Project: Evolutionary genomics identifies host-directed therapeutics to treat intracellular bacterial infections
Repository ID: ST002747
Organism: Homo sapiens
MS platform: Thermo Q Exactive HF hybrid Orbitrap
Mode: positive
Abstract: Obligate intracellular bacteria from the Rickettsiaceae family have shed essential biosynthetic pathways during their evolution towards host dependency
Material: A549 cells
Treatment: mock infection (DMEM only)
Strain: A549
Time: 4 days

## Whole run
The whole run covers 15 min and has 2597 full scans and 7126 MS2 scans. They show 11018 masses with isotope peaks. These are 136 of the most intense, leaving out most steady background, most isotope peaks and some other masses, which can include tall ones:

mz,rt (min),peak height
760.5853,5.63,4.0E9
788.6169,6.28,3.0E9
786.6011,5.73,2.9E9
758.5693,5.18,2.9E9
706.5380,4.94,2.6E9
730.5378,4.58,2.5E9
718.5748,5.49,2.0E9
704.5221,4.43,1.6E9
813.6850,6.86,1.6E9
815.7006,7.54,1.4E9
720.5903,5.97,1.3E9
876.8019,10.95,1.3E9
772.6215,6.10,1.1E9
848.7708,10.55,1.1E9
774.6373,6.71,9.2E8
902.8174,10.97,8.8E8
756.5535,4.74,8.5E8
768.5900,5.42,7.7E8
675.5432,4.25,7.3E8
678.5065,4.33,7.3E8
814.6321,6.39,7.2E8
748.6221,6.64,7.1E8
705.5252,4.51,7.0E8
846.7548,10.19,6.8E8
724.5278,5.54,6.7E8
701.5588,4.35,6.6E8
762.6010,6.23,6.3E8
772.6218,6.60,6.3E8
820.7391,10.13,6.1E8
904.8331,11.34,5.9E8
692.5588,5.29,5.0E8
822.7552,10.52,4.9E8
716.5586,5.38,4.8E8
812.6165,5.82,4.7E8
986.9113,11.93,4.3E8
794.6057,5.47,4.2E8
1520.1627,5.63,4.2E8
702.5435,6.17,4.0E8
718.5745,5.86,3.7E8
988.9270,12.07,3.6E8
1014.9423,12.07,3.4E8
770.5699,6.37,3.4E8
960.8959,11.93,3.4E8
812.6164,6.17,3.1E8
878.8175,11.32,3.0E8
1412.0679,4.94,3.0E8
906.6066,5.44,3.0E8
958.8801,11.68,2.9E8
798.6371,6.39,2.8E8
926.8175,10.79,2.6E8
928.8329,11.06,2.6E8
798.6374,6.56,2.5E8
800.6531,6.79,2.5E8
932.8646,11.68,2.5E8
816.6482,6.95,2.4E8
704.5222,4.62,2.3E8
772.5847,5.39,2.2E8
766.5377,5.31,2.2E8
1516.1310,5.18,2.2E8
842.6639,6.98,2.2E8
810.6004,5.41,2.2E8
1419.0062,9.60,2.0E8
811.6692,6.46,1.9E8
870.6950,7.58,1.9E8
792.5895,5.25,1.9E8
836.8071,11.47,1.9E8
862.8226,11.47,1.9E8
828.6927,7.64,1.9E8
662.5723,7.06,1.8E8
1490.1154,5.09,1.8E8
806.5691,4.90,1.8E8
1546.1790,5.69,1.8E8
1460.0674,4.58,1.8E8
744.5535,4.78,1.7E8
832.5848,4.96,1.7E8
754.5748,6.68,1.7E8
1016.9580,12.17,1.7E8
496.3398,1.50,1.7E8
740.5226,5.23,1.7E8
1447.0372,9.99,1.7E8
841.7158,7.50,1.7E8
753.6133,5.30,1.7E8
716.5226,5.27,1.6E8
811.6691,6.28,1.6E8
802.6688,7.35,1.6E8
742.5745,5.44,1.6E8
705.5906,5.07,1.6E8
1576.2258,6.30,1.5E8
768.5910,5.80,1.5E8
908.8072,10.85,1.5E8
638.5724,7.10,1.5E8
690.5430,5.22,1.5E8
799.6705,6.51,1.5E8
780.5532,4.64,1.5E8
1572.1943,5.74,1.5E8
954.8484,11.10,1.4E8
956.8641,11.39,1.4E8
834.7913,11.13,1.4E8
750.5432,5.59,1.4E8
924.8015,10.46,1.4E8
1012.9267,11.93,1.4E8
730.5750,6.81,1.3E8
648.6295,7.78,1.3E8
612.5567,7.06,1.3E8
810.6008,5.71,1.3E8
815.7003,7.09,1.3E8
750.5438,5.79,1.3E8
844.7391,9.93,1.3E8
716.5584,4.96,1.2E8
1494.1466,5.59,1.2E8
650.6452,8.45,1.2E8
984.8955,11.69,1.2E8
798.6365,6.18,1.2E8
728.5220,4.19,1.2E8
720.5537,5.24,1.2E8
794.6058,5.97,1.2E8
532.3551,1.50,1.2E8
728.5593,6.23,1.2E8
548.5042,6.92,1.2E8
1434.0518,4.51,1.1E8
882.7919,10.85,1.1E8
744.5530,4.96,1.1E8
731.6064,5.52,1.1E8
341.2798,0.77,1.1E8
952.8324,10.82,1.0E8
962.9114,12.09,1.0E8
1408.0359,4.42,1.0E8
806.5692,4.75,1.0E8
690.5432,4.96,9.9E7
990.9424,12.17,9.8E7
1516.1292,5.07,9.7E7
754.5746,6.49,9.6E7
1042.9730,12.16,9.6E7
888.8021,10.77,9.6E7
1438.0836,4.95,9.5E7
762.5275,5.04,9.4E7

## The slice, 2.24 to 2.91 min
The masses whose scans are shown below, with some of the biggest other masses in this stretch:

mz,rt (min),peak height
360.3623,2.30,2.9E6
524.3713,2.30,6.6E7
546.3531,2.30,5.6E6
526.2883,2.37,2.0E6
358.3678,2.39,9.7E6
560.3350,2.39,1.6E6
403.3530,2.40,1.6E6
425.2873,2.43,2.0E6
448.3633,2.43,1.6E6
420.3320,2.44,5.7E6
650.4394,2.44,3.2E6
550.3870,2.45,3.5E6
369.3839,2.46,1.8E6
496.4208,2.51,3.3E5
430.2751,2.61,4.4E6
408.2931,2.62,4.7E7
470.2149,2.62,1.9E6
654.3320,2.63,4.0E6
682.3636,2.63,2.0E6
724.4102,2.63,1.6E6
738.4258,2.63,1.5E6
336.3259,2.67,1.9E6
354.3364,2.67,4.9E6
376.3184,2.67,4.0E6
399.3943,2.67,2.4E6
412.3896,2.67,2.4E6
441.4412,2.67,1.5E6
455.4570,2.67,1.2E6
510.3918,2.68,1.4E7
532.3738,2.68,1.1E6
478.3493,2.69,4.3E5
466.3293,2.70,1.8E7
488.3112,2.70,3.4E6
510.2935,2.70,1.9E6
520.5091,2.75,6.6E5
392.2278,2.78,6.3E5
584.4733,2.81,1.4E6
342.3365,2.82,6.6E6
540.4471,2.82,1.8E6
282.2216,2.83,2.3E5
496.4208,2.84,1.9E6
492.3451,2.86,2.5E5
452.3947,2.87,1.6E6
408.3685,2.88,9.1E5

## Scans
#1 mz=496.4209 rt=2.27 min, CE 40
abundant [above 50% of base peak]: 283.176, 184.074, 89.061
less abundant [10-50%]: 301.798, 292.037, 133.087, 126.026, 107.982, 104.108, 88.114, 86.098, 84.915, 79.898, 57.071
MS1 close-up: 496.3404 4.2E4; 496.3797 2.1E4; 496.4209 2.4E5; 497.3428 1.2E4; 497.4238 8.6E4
Fragments with one fitting formula: 133.087 C6H13O3+, 104.108 C5H14NO+, 89.061 C4H9O2+, 57.071 C4H9+. Possible markers: 133.087 (polyethylene glycol unit), 104.108 (choline), 89.061 (polyethylene glycol unit). No confident formula. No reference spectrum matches.

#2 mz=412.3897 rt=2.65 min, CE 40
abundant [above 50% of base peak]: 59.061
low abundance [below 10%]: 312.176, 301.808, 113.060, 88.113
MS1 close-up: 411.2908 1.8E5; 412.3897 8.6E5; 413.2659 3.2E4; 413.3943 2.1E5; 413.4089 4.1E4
Formula candidates: C24H50N3O2+ 0.84. If right, neutral C24H49N3O2, [M+H]+. Under C24H50N3O2+: assigned ions: 113.060 C6H9O2+, 59.061 C2H7N2+. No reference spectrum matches.

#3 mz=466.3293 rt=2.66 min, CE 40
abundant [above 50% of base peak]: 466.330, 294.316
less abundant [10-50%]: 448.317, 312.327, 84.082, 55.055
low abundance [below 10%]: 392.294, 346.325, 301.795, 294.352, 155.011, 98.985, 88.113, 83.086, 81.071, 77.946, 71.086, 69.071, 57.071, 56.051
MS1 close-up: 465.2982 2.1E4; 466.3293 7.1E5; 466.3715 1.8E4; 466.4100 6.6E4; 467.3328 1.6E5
Ion formula C23H49NO6P+; adduct and structure open.

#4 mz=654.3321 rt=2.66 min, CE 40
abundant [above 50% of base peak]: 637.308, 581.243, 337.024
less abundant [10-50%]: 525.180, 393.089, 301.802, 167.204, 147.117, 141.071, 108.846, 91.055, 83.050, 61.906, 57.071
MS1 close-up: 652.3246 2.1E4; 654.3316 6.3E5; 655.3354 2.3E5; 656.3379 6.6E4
Tentative composition C33H54NO8P2+.
Possible structures for C33H50O8P2 [M+NH4]+ (probability):
CC(C)(C)c1ccc(OP2(=O)OCC3(CO2)COP(=O)(Oc2ccc(C(C)(C)C)cc2C(C)(C)C)OC3)c(C(C)(C)C)c1 51%
not listed 49%
Fragment ions:
57.071 C4H9+
83.050 C5H7O+
91.055 C7H7+
141.071 C11H9+
147.117 C11H15+
393.089 C15H23O8P2+
637.308 C33H51O8P2+ loss of NH3

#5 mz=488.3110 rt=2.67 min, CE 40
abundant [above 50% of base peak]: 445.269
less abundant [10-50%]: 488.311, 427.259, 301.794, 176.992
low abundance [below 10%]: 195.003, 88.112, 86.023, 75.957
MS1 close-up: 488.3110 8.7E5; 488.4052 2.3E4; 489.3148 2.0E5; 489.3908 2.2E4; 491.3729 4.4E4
Appears at about the same time as scan 3, and together they fit one molecule, C23H48NO6P, as [M+H]+ there and [M+Na]+ here. The ion is then C23H48NNaO6P+.

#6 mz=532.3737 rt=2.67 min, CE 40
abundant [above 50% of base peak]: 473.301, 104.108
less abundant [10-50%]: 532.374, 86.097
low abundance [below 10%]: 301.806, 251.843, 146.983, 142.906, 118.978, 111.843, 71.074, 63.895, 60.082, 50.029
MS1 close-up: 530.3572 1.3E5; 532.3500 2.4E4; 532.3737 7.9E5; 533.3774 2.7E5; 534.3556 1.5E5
C26H56NO6P, seen as [M+Na]+: LPC O-18:0. Compound class: ether lysophosphatidylcholine.
Fragment ions:
60.082 C3H10N+
86.097 C5H12N+
104.108 C5H14NO+
146.983 C2H5NaO4P+
532.374 precursor

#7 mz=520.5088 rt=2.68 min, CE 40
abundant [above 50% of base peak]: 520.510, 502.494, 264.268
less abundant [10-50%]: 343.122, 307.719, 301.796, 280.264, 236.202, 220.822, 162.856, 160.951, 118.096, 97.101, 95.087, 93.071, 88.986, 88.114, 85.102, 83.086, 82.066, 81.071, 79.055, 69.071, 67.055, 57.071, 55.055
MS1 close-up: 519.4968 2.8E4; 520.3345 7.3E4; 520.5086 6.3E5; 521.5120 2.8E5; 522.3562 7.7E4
Ion formula C34H66NO2+; adduct and structure open.
Fragment ions:
55.055 C4H7+
57.071 C4H9+
67.055 C5H7+
69.071 C5H9+
79.055 C6H7+
81.071 C6H9+
82.066 C5H8N+
83.086 C6H11+
85.102 C6H13+
88.114 C5H14N+
93.071 C7H9+
95.087 C7H11+
97.101 C7H13+
236.202 C15H26NO+
280.264 C18H34NO+
520.510 precursor

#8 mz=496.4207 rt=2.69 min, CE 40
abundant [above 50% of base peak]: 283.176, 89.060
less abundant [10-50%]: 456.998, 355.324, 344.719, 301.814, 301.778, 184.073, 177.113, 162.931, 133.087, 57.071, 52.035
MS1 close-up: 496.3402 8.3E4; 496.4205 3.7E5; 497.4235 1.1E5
Likely formula C26H54O7 ([M+NH4]+, ion C26H58NO7+).
Possible structures for C26H54O7 [M+NH4]+ (probability):
3,6,9,12,15,18-Hexaoxadotriacontan-1-ol, CCCCCCCCCCCCCCOCCOCCOCCOCCOCCOCCO 43%
CCCCCCCCCCCCC(C)OCCOCCOCCOCCOCCOCCO (in silico) 3%
not listed 54%
Fragment ions:
57.071 C4H9+
283.176 C12H27O7+

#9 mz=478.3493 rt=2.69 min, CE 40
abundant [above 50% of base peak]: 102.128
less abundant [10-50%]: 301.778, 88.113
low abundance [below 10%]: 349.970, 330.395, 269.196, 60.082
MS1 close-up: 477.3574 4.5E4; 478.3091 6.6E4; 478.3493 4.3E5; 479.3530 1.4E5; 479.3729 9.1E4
Fragments with one fitting formula: 102.128 C6H16N+, 88.113 C5H14N+. No confident formula. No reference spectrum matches.

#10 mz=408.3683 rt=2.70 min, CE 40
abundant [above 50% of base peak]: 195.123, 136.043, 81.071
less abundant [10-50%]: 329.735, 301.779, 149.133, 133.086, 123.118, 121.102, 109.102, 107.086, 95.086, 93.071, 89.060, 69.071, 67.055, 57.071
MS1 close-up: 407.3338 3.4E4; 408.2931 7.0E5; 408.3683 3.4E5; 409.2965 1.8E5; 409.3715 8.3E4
Likely formula C22H46O5 ([M+NH4]+, ion C22H50NO5+). Likely class: Organooxygen compounds. This scan alone may not settle the call. The spectrum may be mixed.
Possible structures for C22H46O5 [M+NH4]+ (probability):
2-[2-[2-(2-tetradecoxyethoxy)ethoxy]ethoxy]ethanol, CCCCCCCCCCCCCCOCCOCCOCCOCCO 19%
not listed 81%
Fragment ions:
57.071 C4H9+
67.055 C5H7+
69.071 C5H9+
81.071 C6H9+
93.071 C7H9+
95.086 C7H11+
107.086 C8H11+
109.102 C8H13+
121.102 C9H13+
123.118 C9H15+
149.133 C11H17+
195.123 C8H19O5+

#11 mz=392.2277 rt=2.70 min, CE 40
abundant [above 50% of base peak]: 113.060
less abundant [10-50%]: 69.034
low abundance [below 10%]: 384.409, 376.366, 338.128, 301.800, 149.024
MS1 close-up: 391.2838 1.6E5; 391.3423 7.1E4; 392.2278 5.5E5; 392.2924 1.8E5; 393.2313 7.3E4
[M+NH4]+ of C18H30O8; a weak lead is C=C(C)C(=O)OCCOCCOCCOCCOCCOC(=O)C(=C)C or something close to it.
Possible structures for C18H30O8 [M+NH4]+ (probability):
C=C(C)C(=O)OCCOCCOCCOCCOCCOC(=O)C(=C)C 37%
not listed 63%
Fragment ions:
69.034 C4H5O+
113.060 C6H9O2+
149.024 C8H5O3+

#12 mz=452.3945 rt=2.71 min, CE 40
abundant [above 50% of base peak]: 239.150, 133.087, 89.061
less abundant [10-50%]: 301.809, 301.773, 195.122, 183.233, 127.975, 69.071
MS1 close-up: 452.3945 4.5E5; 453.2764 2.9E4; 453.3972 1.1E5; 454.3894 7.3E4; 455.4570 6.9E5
Likely CCCCCCCCCCCCCCOCCOCCOCCOCCOCCO or a close isomer (C24H50O6, [M+NH4]+). Likely class: Organooxygen compounds.
Fragment ions:
69.071 C5H9+
239.150 C10H23O6+

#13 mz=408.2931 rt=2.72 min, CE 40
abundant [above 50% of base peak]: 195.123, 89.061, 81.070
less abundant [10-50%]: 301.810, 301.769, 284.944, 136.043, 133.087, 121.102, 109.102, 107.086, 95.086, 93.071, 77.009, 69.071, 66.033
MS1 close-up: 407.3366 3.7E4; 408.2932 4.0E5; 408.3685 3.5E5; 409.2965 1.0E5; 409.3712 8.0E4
Likely formula C24H41NO2S ([M+H]+, ion C24H42NO2S+). Likely class: Prenol lipids. This scan alone may not settle the call. The spectrum may be mixed.
Possible structures for C24H41NO2S [M+H]+ (probability):
COC(=O)C(N)CSCC=C(C)CCC=C(C)CCC=C(C)CCC=C(C)C 34%
COC(=O)C(CS)NCC=C(C)CCC=C(C)CCC=C(C)CCC=C(C)C 4%
COC(=O)C(N)CSC(C=C(C)CCC=C(C)C)CC=C(C)CCC=C(C)C 3%
not listed 59%
Fragment ions:
69.071 C5H9+
81.070 C6H9+
93.071 C7H9+
95.086 C7H11+
107.086 C8H11+
109.102 C8H13+
121.102 C9H13+
136.043 C4H10NO2S+

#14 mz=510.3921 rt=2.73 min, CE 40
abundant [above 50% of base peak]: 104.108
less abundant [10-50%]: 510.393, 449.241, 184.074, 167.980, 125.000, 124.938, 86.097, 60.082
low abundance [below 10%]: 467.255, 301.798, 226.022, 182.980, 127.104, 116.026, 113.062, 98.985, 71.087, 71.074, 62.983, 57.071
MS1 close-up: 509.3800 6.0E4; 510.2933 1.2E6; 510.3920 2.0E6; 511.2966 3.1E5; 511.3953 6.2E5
Elutes with scan 6, and the two masses fit one molecule, C26H56NO6P, as [M+Na]+ there and [M+H]+ here. The ion is then C26H57NO6P+.
Fragment ions:
60.082 C3H10N+
86.097 C5H12N+
104.108 C5H14NO+
125.000 C2H6O4P+
184.074 C5H15NO4P+
510.393 precursor

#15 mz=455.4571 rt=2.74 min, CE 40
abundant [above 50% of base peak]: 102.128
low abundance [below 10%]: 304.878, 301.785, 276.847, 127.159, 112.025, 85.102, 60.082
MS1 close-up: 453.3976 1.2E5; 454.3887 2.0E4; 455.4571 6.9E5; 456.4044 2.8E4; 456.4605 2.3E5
Fragments with one fitting formula: 102.128 C6H16N+, 85.102 C6H13+. Formula candidates: C28H59N2O2+ 0.44. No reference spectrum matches.

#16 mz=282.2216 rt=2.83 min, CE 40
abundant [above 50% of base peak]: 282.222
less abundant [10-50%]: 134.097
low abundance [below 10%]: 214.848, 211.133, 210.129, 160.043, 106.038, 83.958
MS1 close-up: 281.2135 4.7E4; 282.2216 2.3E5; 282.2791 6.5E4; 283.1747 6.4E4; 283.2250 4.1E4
Formula candidates: C20H28N+ 0.81. If right, neutral C20H27N, [M+H]+. Under C20H28N+: fragments: 210.129 C15H16N+, 134.097 C9H12N+. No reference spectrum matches.

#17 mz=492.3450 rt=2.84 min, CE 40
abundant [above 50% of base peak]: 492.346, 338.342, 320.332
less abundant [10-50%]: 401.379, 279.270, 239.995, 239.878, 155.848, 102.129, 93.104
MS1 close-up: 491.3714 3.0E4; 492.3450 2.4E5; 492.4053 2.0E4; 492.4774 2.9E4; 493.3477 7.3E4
Tentative composition C25H51NO6P+.

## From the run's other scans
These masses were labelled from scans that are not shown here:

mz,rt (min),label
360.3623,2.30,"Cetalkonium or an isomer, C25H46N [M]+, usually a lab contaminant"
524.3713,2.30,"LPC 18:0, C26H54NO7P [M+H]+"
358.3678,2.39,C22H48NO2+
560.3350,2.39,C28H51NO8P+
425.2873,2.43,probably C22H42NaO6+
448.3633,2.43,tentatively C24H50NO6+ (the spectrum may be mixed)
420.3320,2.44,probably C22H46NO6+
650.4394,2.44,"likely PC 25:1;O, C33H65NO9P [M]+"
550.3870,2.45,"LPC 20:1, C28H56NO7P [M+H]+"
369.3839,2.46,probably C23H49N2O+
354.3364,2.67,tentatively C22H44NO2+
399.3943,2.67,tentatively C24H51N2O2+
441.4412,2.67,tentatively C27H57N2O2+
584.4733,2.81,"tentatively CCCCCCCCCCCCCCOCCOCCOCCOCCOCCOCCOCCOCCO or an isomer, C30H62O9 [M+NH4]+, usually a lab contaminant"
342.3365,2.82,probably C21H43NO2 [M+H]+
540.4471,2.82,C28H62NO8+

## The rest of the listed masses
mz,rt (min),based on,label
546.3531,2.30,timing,probably [M+Na]+ of the molecule that gives 524.3713 (LPC 18:0)
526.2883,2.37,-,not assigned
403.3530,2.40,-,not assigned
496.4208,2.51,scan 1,not assigned
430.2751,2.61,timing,probably [M+Na]+ of the molecule that gives 408.2931 (C24H41NO2S)
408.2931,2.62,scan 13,probably C24H41NO2S [M+H]+ (the spectrum may be mixed)
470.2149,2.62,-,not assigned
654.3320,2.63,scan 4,tentatively C33H54NO8P2+
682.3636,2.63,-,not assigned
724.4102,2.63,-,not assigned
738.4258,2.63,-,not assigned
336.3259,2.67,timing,probably [M+H-H2O]+ of the molecule that gives 354.3364 (tentatively C22H43NO2)
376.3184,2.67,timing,probably [M+Na]+ of the molecule that gives 354.3364 (tentatively C22H43NO2)
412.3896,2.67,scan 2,not assigned
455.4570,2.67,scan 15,not assigned
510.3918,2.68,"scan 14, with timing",probably [M+H]+ of the molecule that gives 532.3738 (putatively LPC O-18:0)
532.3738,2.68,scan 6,"putatively LPC O-18:0, C26H56NO6P [M+Na]+"
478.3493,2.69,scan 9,not assigned
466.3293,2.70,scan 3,"probably C23H49NO6P+, which with 488.3112 and 510.2935 fits [M+H]+ of C23H48NO6P"
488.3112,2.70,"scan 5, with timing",probably [M+Na]+ of the molecule that gives 466.3293 (C23H48NO6P)
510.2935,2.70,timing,probably [M+2Na-H]+ of the molecule that gives 466.3293 (C23H48NO6P)
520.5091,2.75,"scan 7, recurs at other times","C34H66NO2+ (perhaps background, or a peak's tail)"
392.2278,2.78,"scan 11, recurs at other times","tentatively C=C(C)C(=O)OCCOCCOCCOCCOCCOC(=O)C(=C)C or an isomer, C18H30O8 [M+NH4]+, usually a lab contaminant (perhaps background, or a peak's tail)"
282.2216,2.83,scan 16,not assigned
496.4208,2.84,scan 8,probably C26H54O7 [M+NH4]+
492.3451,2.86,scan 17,tentatively C25H51NO6P+
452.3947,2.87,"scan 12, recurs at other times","likely CCCCCCCCCCCCCCOCCOCCOCCOCCOCCO or an isomer, C24H50O6 [M+NH4]+, usually a lab contaminant (perhaps background, or a peak's tail)"
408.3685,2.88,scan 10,probably C22H46O5 [M+NH4]+ (the spectrum may be mixed)

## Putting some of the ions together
- At 2.30 min, 2 masses probably come from one molecule, LPC 18:0 (C26H54NO7P): 524.3713 [M+H]+ and 546.3531 [M+Na]+.
- At 2.62 min, 2 masses probably come from one molecule, C24H41NO2S: 408.2931 [M+H]+ and 430.2751 [M+Na]+.
- At 2.67 min, 3 masses probably come from one molecule, C22H43NO2: 354.3364 [M+H]+, 376.3184 [M+Na]+ and 336.3259 [M+H-H2O]+.
- At 2.68 min, 2 masses probably come from one molecule, putatively LPC O-18:0 (C26H56NO6P): 532.3738 [M+Na]+ and 510.3918 [M+H]+.
- At 2.70 min, 3 masses probably come from one molecule, C23H48NO6P: 466.3293 [M+H]+, 488.3112 [M+Na]+ and 510.2935 [M+2Na-H]+.